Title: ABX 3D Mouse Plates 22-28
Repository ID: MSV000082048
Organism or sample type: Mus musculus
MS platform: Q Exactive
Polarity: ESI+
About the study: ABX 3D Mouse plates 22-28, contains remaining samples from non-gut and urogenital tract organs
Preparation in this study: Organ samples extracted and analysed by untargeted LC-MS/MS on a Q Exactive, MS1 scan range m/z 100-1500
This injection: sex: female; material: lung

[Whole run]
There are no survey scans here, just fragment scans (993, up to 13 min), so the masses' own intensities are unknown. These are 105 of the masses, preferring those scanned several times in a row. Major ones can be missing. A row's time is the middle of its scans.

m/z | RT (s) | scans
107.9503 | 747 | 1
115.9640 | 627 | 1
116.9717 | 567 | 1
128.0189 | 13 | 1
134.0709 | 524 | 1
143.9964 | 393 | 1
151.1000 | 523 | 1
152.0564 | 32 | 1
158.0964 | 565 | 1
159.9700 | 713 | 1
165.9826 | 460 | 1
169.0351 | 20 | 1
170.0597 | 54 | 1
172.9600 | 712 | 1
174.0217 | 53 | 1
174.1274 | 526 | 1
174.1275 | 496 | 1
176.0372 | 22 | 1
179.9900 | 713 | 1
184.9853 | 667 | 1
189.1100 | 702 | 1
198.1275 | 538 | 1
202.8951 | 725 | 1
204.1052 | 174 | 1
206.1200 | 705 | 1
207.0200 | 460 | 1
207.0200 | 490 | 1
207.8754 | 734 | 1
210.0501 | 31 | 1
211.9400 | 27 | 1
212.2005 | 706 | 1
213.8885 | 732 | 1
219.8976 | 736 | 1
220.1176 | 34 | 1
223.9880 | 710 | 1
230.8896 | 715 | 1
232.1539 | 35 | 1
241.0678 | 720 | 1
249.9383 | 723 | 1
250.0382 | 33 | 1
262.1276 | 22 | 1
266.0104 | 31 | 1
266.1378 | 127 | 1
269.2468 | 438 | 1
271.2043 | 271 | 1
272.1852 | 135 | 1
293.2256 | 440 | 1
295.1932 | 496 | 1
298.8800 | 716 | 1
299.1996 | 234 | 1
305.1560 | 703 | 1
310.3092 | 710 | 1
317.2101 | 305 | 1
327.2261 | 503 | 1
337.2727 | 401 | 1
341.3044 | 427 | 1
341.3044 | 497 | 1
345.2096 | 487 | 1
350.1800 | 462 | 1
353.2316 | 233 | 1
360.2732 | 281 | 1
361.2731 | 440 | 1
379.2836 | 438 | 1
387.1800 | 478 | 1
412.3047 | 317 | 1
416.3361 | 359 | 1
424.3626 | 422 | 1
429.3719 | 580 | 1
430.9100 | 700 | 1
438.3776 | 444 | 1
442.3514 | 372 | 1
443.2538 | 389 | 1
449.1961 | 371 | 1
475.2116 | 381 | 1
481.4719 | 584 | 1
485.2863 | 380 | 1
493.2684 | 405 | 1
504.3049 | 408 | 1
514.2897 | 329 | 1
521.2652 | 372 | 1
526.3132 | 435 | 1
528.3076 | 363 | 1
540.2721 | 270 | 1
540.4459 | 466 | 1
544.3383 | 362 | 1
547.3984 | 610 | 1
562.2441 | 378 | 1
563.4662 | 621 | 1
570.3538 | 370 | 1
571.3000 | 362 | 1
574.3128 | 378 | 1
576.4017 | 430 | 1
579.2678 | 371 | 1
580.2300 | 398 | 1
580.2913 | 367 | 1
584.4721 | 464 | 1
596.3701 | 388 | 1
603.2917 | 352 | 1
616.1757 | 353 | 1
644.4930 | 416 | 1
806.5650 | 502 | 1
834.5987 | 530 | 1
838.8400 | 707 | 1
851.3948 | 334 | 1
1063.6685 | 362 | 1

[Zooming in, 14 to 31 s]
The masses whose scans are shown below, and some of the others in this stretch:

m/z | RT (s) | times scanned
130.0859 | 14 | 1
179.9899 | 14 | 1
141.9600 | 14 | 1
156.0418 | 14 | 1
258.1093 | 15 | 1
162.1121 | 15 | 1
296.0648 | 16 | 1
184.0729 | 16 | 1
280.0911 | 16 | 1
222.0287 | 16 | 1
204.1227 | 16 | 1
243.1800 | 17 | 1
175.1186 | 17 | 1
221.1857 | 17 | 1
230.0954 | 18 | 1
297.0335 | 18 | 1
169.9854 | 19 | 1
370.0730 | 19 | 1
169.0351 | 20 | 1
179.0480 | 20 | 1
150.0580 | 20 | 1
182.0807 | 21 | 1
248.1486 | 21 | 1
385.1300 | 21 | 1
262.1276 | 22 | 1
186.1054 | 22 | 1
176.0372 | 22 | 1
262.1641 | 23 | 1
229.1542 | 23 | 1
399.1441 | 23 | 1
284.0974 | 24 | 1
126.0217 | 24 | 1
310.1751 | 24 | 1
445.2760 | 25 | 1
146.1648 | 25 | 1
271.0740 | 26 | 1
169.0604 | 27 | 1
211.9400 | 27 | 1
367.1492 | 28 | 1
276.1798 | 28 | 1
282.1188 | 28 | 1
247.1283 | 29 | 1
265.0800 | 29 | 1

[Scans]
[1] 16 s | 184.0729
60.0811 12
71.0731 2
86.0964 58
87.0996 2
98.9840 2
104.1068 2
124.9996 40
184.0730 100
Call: [M]+, C5H15NO4P, C[N+](C)(C)CCOP(=O)(O)O, Phosphocholine [level 2]. (Organic nitrogen compounds / Organonitrogen compounds).
Assigned peaks: 60.0811 C3H10N+ protonated trimethylamine | 86.0964 C5H12N+ (H3PO4 lost) | 98.9840 H4O4P+ (C5H11N lost) | 104.1068 C5H14NO+ choline | 124.9996 C2H6O4P+ (C3H9N lost) | 184.0730 C5H15NO4P+ (precursor)

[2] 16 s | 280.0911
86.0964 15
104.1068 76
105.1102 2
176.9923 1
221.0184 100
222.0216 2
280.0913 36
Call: [M+Na]+ of C8H20NO6P: Glycero-3-phosphocholine, C[N+](C)(C)CCOP(=O)([O-])OCC(O)CO. Likely class: Glycerophospholipids.
Assigned peaks: 86.0964 C5H12N+ (C3H8NaO6P lost) | 104.1068 C5H14NO+ choline | 221.0184 C5H11NaO6P+ (piece *CCOP(=O)([O-])OCC(O)CO) | 280.0913 C8H20NNaO6P+ (precursor)
Candidates for C8H20NO6P [M+Na]+, with the chance of each: Glycero-3-phosphocholine, C[N+](C)(C)CCOP(=O)([O-])OCC(O)CO 0.98 | something else 0.02

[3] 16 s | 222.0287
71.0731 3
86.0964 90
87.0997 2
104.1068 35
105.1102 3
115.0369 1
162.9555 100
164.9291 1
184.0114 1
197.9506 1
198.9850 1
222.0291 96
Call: [M+K]+ of C5H14NO4P: Phosphocholine, C[N+](C)(C)CCOP(=O)([O-])O.
Assigned peaks: 86.0964 C5H12N+ (H2KO4P lost) | 104.1068 C5H14NO+ choline | 162.9555 C2H5KO4P+ (C3H9N lost) | 222.0291 C5H14KNO4P+ (precursor)
Candidates for C5H14NO4P [M+K]+, with the chance of each: Phosphocholine, C[N+](C)(C)CCOP(=O)([O-])O 0.91 | something else 0.09

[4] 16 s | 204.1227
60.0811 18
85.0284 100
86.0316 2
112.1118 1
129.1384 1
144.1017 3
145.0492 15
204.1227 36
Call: Ion formula C9H18NO4+; adduct and structure open. Likely class: Carboxylic acids and derivatives.
Assigned peaks: 60.0811 C3H10N+ (C6H8O4 lost) | 85.0284 C4H5O2+ (C5H13NO2 lost) | 145.0492 C6H9O4+ (C3H9N lost) | 204.1227 C9H18NO4+ (precursor)

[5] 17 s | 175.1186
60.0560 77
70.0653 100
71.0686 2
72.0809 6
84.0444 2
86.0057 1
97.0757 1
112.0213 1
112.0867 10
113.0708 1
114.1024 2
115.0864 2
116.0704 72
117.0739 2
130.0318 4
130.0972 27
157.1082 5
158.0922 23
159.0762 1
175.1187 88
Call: Neutral formula C6H14N4O2 ([M+H]+); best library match Arginine, SMILES N=C(N)NCCCC(N)C(=O)O. (Organic acids and derivatives > Carboxylic acids and derivatives).
Assigned peaks: 70.0653 C4H8N+ (C2H7N3O2 lost) | 72.0809 C4H10N+ (C2H5N3O2 lost) | 112.0867 C5H10N3+ (CH5NO2 lost) | 113.0708 C5H9N2O+ (CH6N2O lost) | 114.1024 C5H12N3+ (CH3NO2 lost) | 115.0864 C5H11N2O+ (CH4N2O lost) | 116.0704 C5H10NO2+ (piece *CCCC(N)C(=O)O) | 130.0972 C5H12N3O+ (CH3NO lost) | 157.1082 C6H13N4O+ (H2O lost) | 158.0922 C6H12N3O2+ (NH3 lost) | 175.1187 C6H15N4O2+ (precursor)

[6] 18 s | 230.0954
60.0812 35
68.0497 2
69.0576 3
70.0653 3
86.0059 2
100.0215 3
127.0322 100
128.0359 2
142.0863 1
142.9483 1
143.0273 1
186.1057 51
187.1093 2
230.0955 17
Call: Putatively Ergothioneine (C9H15N3O2S, [M+H]+): C[N+](C)(C)C(Cc1c[nH]c(=S)[nH]1)C(=O)[O-]. (Organic acids and derivatives / Carboxylic acids and derivatives).
Assigned peaks: 60.0812 C3H10N+ protonated trimethylamine | 68.0497 C4H6N+ (C5H10N2O2S lost) | 86.0059 C3H4NS+ (C6H12N2O2 lost) | 100.0215 C4H6NS+ (C5H10N2O2 lost) | 127.0322 C5H7N2S+ (C4H9NO2 lost) | 143.0273 C5H7N2OS+ (C4H9NO lost) | 186.1057 C8H16N3S+ (CO2 lost) | 230.0955 C9H16N3O2S+ (precursor)

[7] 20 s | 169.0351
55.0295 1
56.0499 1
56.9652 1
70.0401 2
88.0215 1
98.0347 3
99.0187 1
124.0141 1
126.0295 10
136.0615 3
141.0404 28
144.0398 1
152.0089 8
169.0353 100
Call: [M+H]+ of Uric acid (C5H4N4O3); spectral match. O=c1[nH]c(=O)c2[nH]c(=O)[nH]c2[nH]1. Compound class: Organoheterocyclic compounds / Imidazopyrimidines.
Assigned peaks: 98.0347 C3H4N3O+ (C2HNO2 lost) | 124.0141 C4H2N3O2+ (CH3NO lost) | 126.0295 C4H4N3O2+ (HNCO lost) | 141.0404 C4H5N4O2+ (CO lost) | 169.0353 C5H5N4O3+ (precursor)

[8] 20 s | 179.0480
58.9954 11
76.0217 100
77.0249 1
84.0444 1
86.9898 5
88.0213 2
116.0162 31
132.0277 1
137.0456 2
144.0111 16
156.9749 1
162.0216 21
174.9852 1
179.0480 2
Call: [M+H]+ of Cys-gly (C5H10N2O3S); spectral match. C(N=C(O)C(N)CS)C(=O)O. Belongs to Organic acids and derivatives / Carboxylic acids and derivatives.
Assigned peaks: 58.9954 C2H3S+ (C3H8N2O3 lost) | 76.0217 C2H6NS+ (C3H5NO3 lost) | 86.9898 C3H3OS+ (C2H8N2O2 lost) | 116.0162 C4H6NOS+ (CH5NO2 lost) | 144.0111 C5H6NO2S+ (H2O + NH3 lost) | 162.0216 C5H8NO3S+ (NH3 lost) | 179.0480 C5H11N2O3S+ (precursor)

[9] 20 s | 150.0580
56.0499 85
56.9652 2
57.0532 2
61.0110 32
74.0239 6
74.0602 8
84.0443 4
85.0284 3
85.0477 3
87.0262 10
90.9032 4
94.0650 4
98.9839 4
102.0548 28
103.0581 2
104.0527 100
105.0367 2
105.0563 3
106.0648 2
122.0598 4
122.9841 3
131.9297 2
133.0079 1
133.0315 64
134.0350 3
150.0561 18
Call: Level 2: Methionine | C5H11NO2S | [M+H]+ | CSCCC(N)C(=O)O. Belongs to Carboxylic acids and derivatives.
Assigned peaks: 56.0499 C3H6N+ (C2H6O2S lost) | 61.0110 C2H5S+ (C3H7NO2 lost) | 74.0239 C2H4NO2+ (C3H8S lost) | 74.0602 C3H8NO+ (C2H4OS lost) | 84.0443 C4H6NO+ | 85.0284 C4H5O2+ | 87.0262 C4H7S+ (CH5NO2 lost) | 102.0548 C4H8NO2+ (CH4S lost) | 104.0527 C4H10NS+ (CH2O2 lost) | 105.0367 C4H9OS+ (CH3NO lost) | 133.0315 C5H9O2S+ (NH3 lost)

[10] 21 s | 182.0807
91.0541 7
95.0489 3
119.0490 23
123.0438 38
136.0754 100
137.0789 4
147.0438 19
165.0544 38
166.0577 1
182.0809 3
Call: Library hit: Tyrosine; C9H11NO3; [M+H]+; NC(Cc1ccc(O)cc1)C(=O)O. (Carboxylic acids and derivatives).
Assigned peaks: 91.0541 C7H7+ (C2H5NO3 lost) | 95.0489 C6H7O+ (C3H5NO2 lost) | 119.0490 C8H7O+ (CH5NO2 lost) | 123.0438 C7H7O2+ (C2H5NO lost) | 136.0754 C8H10NO+ (CH2O2 lost) | 147.0438 C9H7O2+ (H2O + NH3 lost) | 165.0544 C9H9O3+ (NH3 lost) | 182.0809 C9H12NO3+ (precursor)

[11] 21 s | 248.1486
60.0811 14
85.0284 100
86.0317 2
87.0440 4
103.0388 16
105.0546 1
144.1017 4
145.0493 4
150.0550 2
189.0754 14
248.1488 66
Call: C11H21NO5, seen as [M+H]+: CAR 4:0;O. Class: acylcarnitine.
Assigned peaks: 60.0811 C3H10N+ (C8H12O5 lost) | 85.0284 C4H5O2+ (C7H17NO3 lost) | 103.0388 C4H7O3+ (C7H15NO2 lost) | 144.1017 C7H14NO2+ (C4H8O3 lost) | 189.0754 C8H13O5+ (C3H9N lost) | 248.1488 C11H22NO5+ (precursor)

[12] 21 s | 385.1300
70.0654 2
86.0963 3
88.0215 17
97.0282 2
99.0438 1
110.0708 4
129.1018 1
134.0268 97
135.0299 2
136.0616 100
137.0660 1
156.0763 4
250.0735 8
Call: [M+H]+ of C14H20N6O5S: S-adenosylhomocysteine, Nc1ncnc2c1ncn2C1OC(CSCCC(N)C(=O)O)C(O)C1O. Likely class: 5'-deoxyribonucleosides.
Assigned peaks: 88.0215 C3H6NS+ | 134.0268 C4H8NO2S+ (piece *SCCC(N)C(=O)O) | 136.0616 C5H6N5+ protonated adenine | 156.0763 C6H10N3O2+ | 250.0735 C9H16NO5S+ (piece *C1OC(CSCCC(N)C(=O)O)C(O)C1O)
Candidates for C14H20N6O5S [M+H]+, with the chance of each: S-adenosylhomocysteine, Nc1ncnc2c1ncn2C1OC(CSCCC(N)C(=O)O)C(O)C1O 0.91 | something else 0.09

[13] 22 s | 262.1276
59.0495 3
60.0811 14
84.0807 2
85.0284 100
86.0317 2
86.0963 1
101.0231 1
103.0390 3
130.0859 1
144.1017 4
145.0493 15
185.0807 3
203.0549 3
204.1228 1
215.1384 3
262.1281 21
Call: acylcarnitine; CAR 4:1;O2; C11H19NO6; [M+H]+. The places of the oxygens and of any double bond are not determined.
Assigned peaks: 60.0811 C3H10N+ | 85.0284 C4H5O2+ (C7H15NO4 lost) | 145.0493 C6H9O4+ (C5H11NO2 lost) | 262.1281 C11H20NO6+ (precursor)

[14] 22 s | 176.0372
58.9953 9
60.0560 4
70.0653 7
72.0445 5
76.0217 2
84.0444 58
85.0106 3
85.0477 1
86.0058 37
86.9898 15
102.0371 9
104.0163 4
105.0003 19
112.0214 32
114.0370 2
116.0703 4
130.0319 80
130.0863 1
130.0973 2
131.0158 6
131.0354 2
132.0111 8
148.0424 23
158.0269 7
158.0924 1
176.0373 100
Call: Ion formula C6H10NO3S+; adduct and structure open. Likely class: Carboxylic acids and derivatives.
Assigned peaks: 58.9953 C2H3S+ (C4H7NO3 lost) | 70.0653 C4H8N+ (C2H2O3S lost) | 72.0445 C3H6NO+ (C3H4O2S lost) | 84.0444 C4H6NO+ (C2H4O2S lost) | 86.0058 C3H4NS+ (C3H6O3 lost) | 86.9898 C3H3OS+ (C3H7NO2 lost) | 102.0371 C4H8NS+ (C2H2O3 lost) | 104.0163 C3H6NOS+ (C3H4O2 lost) | 105.0003 C3H5O2S+ (C3H5NO lost) | 112.0214 C5H6NS+ (CH2O2 + H2O lost) | 116.0703 C5H10NO2+ (COS lost) | 130.0319 C5H8NOS+ (CH2O2 lost) | 131.0158 C5H7O2S+ (CH3NO lost) | 132.0111 C4H6NO2S+ (C2H4O lost) | 148.0424 C5H10NO2S+ (CO lost) | 158.0269 C6H8NO2S+ (H2O lost) | 176.0373 C6H10NO3S+ (precursor)

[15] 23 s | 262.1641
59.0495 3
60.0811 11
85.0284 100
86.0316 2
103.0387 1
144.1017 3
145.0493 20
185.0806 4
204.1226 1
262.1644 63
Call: Fragments are those of a acylcarnitine. Mass fits CAR 5:0;O, C12H23NO5, as [M+H]+. The places of the oxygens and of any double bond are not determined.
Assigned peaks: 60.0811 C3H10N+ | 85.0284 C4H5O2+ (C8H19NO3 lost) | 145.0493 C6H9O4+ (C6H15NO lost) | 262.1644 C12H24NO5+ (precursor)

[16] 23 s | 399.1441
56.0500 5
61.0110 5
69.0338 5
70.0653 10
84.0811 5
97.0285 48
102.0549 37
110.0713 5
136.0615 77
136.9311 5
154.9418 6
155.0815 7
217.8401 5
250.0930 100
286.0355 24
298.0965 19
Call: Level 2: S-adenosyl-L-methionine | C15H22N6O5S | [M+H]+ | [O-]C(=O)C(N)CC[S+](C)CC1OC(n2cnc3c(N)ncnc32)C(O)C1O No standard was run, so an isomer is possible. Compound class: 5-deoxyribonucleosides.
Assigned peaks: 97.0285 C5H5O2+ | 102.0549 C4H8NO2+ | 136.0615 C5H6N5+ protonated adenine | 250.0930 C10H12N5O3+ (piece *CC1OC(n2cnc3c(N)ncnc32)C(O)C1O) | 298.0965 C11H16N5O3S+ (C4H7NO2 lost)

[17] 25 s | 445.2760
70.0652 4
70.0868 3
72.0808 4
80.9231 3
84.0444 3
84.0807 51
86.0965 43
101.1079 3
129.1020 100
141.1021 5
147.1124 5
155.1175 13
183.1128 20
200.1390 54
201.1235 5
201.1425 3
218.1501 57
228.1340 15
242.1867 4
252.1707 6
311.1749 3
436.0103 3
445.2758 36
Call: Ion C19H37N6O6+, likely [M+H]+ of C19H36N6O6; structure open. Likely class: Polypeptides.
Assigned peaks: 72.0808 C4H10N+ | 84.0807 C5H10N+ | 86.0965 C5H12N+ | 129.1020 C6H13N2O+ | 141.1021 C7H13N2O+ | 147.1124 C6H15N2O2+ | 155.1175 C8H15N2O+ | 183.1128 C9H15N2O2+ | 200.1390 C9H18N3O2+ | 201.1235 C9H17N2O3+ | 218.1501 C9H20N3O3+ | 228.1340 C10H18N3O3+ | 242.1867 C12H24N3O2+ | 252.1707 C13H22N3O2+ (C6H15N3O4 lost) | 445.2758 C19H37N6O6+ (precursor)

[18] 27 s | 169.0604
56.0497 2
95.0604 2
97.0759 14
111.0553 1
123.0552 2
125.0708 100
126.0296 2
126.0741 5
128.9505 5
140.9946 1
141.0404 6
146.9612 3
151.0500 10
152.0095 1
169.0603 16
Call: Ion C7H9N2O3+, likely [M+H]+ of C7H8N2O3; structure open.
Assigned peaks: 97.0759 C5H9N2+ (C2O3 lost) | 125.0708 C6H9N2O+ (CO2 lost) | 151.0500 C7H7N2O2+ (H2O lost) | 169.0603 C7H9N2O3+ (precursor)

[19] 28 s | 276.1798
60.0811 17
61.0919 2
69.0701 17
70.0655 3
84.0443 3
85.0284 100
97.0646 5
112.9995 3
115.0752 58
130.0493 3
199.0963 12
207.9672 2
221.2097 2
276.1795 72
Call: acylcarnitine; CAR 6:0;O; C13H25NO5; [M+H]+. Only the carbons, unsaturation and extra oxygens of the chain are known.
Assigned peaks: 60.0811 C3H10N+ | 69.0701 C5H9+ | 85.0284 C4H5O2+ (C9H21NO3 lost) | 97.0646 C6H9O+ (C7H17NO4 lost) | 115.0752 C6H11O2+ (C7H15NO3 lost) | 199.0963 C10H15O4+ | 276.1795 C13H26NO5+ (precursor)

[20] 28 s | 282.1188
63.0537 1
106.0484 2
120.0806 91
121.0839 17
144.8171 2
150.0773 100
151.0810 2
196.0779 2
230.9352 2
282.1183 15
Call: Ion formula C11H16N5O4+; adduct and structure open. Likely class: Purine nucleosides.
Assigned peaks: 120.0806 C8H10N+ (C3H6N4O4 lost) | 150.0773 C6H8N5+ (C5H8O4 lost) | 282.1183 C11H16N5O4+ (precursor)

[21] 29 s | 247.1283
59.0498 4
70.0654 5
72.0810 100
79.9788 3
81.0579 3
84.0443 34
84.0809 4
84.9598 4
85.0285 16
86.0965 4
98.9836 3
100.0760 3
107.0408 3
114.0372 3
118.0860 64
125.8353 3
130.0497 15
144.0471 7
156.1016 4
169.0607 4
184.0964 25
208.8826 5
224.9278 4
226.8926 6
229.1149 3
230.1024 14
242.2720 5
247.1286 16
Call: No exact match. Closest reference: gamma-Glutamylleucine, CC(C)CC(NC(=O)CCC(N)C(=O)O)C(=O)O ([M+H]+ 261.1445), shifted by -14.0157 (-CH2). That gives C10H18N2O5 ([M+H]+). Suggests one CH2 fewer (demethylated form or lower homolog). The scaffold is a hypothesis.
Assigned peaks: 72.0810 C4H10N+ (C6H9NO5 lost) | 84.0443 C4H6NO+ (C6H13NO4 lost) | 86.0965 C5H12N+ (C5H7NO5 lost) | 118.0860 C5H12NO2+ (C5H7NO3 lost) | 130.0497 C5H8NO3+ (C5H11NO2 lost) | 156.1016 C8H14NO2+ (C2H5NO3 lost) | 184.0964 C9H14NO3+ (CH5NO2 lost) | 230.1024 C10H16NO5+ (NH3 lost) | 247.1286 C10H19N2O5+ (precursor)

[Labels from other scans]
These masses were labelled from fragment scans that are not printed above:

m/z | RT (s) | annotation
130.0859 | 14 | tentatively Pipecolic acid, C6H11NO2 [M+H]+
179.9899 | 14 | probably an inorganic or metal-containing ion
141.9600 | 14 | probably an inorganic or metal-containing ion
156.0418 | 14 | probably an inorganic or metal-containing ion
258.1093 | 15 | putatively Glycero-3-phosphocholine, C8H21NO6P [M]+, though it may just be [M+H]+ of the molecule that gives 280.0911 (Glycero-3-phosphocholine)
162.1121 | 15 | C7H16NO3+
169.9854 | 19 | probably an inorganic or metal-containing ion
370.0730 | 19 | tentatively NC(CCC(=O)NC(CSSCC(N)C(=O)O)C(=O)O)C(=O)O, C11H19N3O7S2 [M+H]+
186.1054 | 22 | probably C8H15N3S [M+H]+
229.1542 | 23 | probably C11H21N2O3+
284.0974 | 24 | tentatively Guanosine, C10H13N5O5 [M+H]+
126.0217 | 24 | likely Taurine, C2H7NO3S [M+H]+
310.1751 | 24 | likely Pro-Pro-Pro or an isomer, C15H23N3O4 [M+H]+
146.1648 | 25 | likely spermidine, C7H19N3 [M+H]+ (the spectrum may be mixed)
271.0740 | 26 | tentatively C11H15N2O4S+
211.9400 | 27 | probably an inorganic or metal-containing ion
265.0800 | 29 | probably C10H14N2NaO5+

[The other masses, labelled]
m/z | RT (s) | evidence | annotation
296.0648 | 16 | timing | probably [M+K]+ of the molecule that gives 280.0911 (Glycero-3-phosphocholine)
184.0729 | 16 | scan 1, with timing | putatively Phosphocholine, C5H15NO4P [M]+, though it may just be [M+H]+ of the molecule that gives 222.0287 (Phosphocholine)
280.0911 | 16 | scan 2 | Glycero-3-phosphocholine, C8H20NO6P [M+Na]+
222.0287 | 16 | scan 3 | Phosphocholine, C5H14NO4P [M+K]+
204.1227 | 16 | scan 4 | C9H18NO4+
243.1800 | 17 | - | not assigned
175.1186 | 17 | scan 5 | putatively Arginine, C6H14N4O2 [M+H]+
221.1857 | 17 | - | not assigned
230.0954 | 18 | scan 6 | putatively Ergothioneine, C9H15N3O2S [M+H]+
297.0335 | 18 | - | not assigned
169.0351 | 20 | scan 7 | putatively Uric acid, C5H4N4O3 [M+H]+
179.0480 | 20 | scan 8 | putatively Cys-gly, C5H10N2O3S [M+H]+
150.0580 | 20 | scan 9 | putatively Methionine, C5H11NO2S [M+H]+
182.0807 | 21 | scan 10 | putatively Tyrosine, C9H11NO3 [M+H]+
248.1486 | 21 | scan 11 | putatively CAR 4:0;O, C11H21NO5 [M+H]+
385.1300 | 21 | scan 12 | S-adenosylhomocysteine, C14H20N6O5S [M+H]+
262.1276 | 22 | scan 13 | CAR 4:1;O2, C11H19NO6 [M+H]+
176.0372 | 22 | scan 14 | C6H10NO3S+
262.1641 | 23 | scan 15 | CAR 5:0;O, C12H23NO5 [M+H]+
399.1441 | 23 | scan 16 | putatively S-adenosyl-L-methionine, C15H22N6O5S [M+H]+
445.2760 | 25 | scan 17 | probably C19H36N6O6 [M+H]+
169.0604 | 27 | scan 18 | probably C7H8N2O3 [M+H]+
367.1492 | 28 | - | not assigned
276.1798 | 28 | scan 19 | CAR 6:0;O, C13H25NO5 [M+H]+
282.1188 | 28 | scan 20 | C11H16N5O4+
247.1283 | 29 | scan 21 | probably C10H18N2O5 [M+H]+

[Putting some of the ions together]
- At 16 s, 2 masses probably come from one molecule, Glycero-3-phosphocholine (C8H20NO6P): 280.0911 [M+Na]+ and 296.0648 [M+K]+.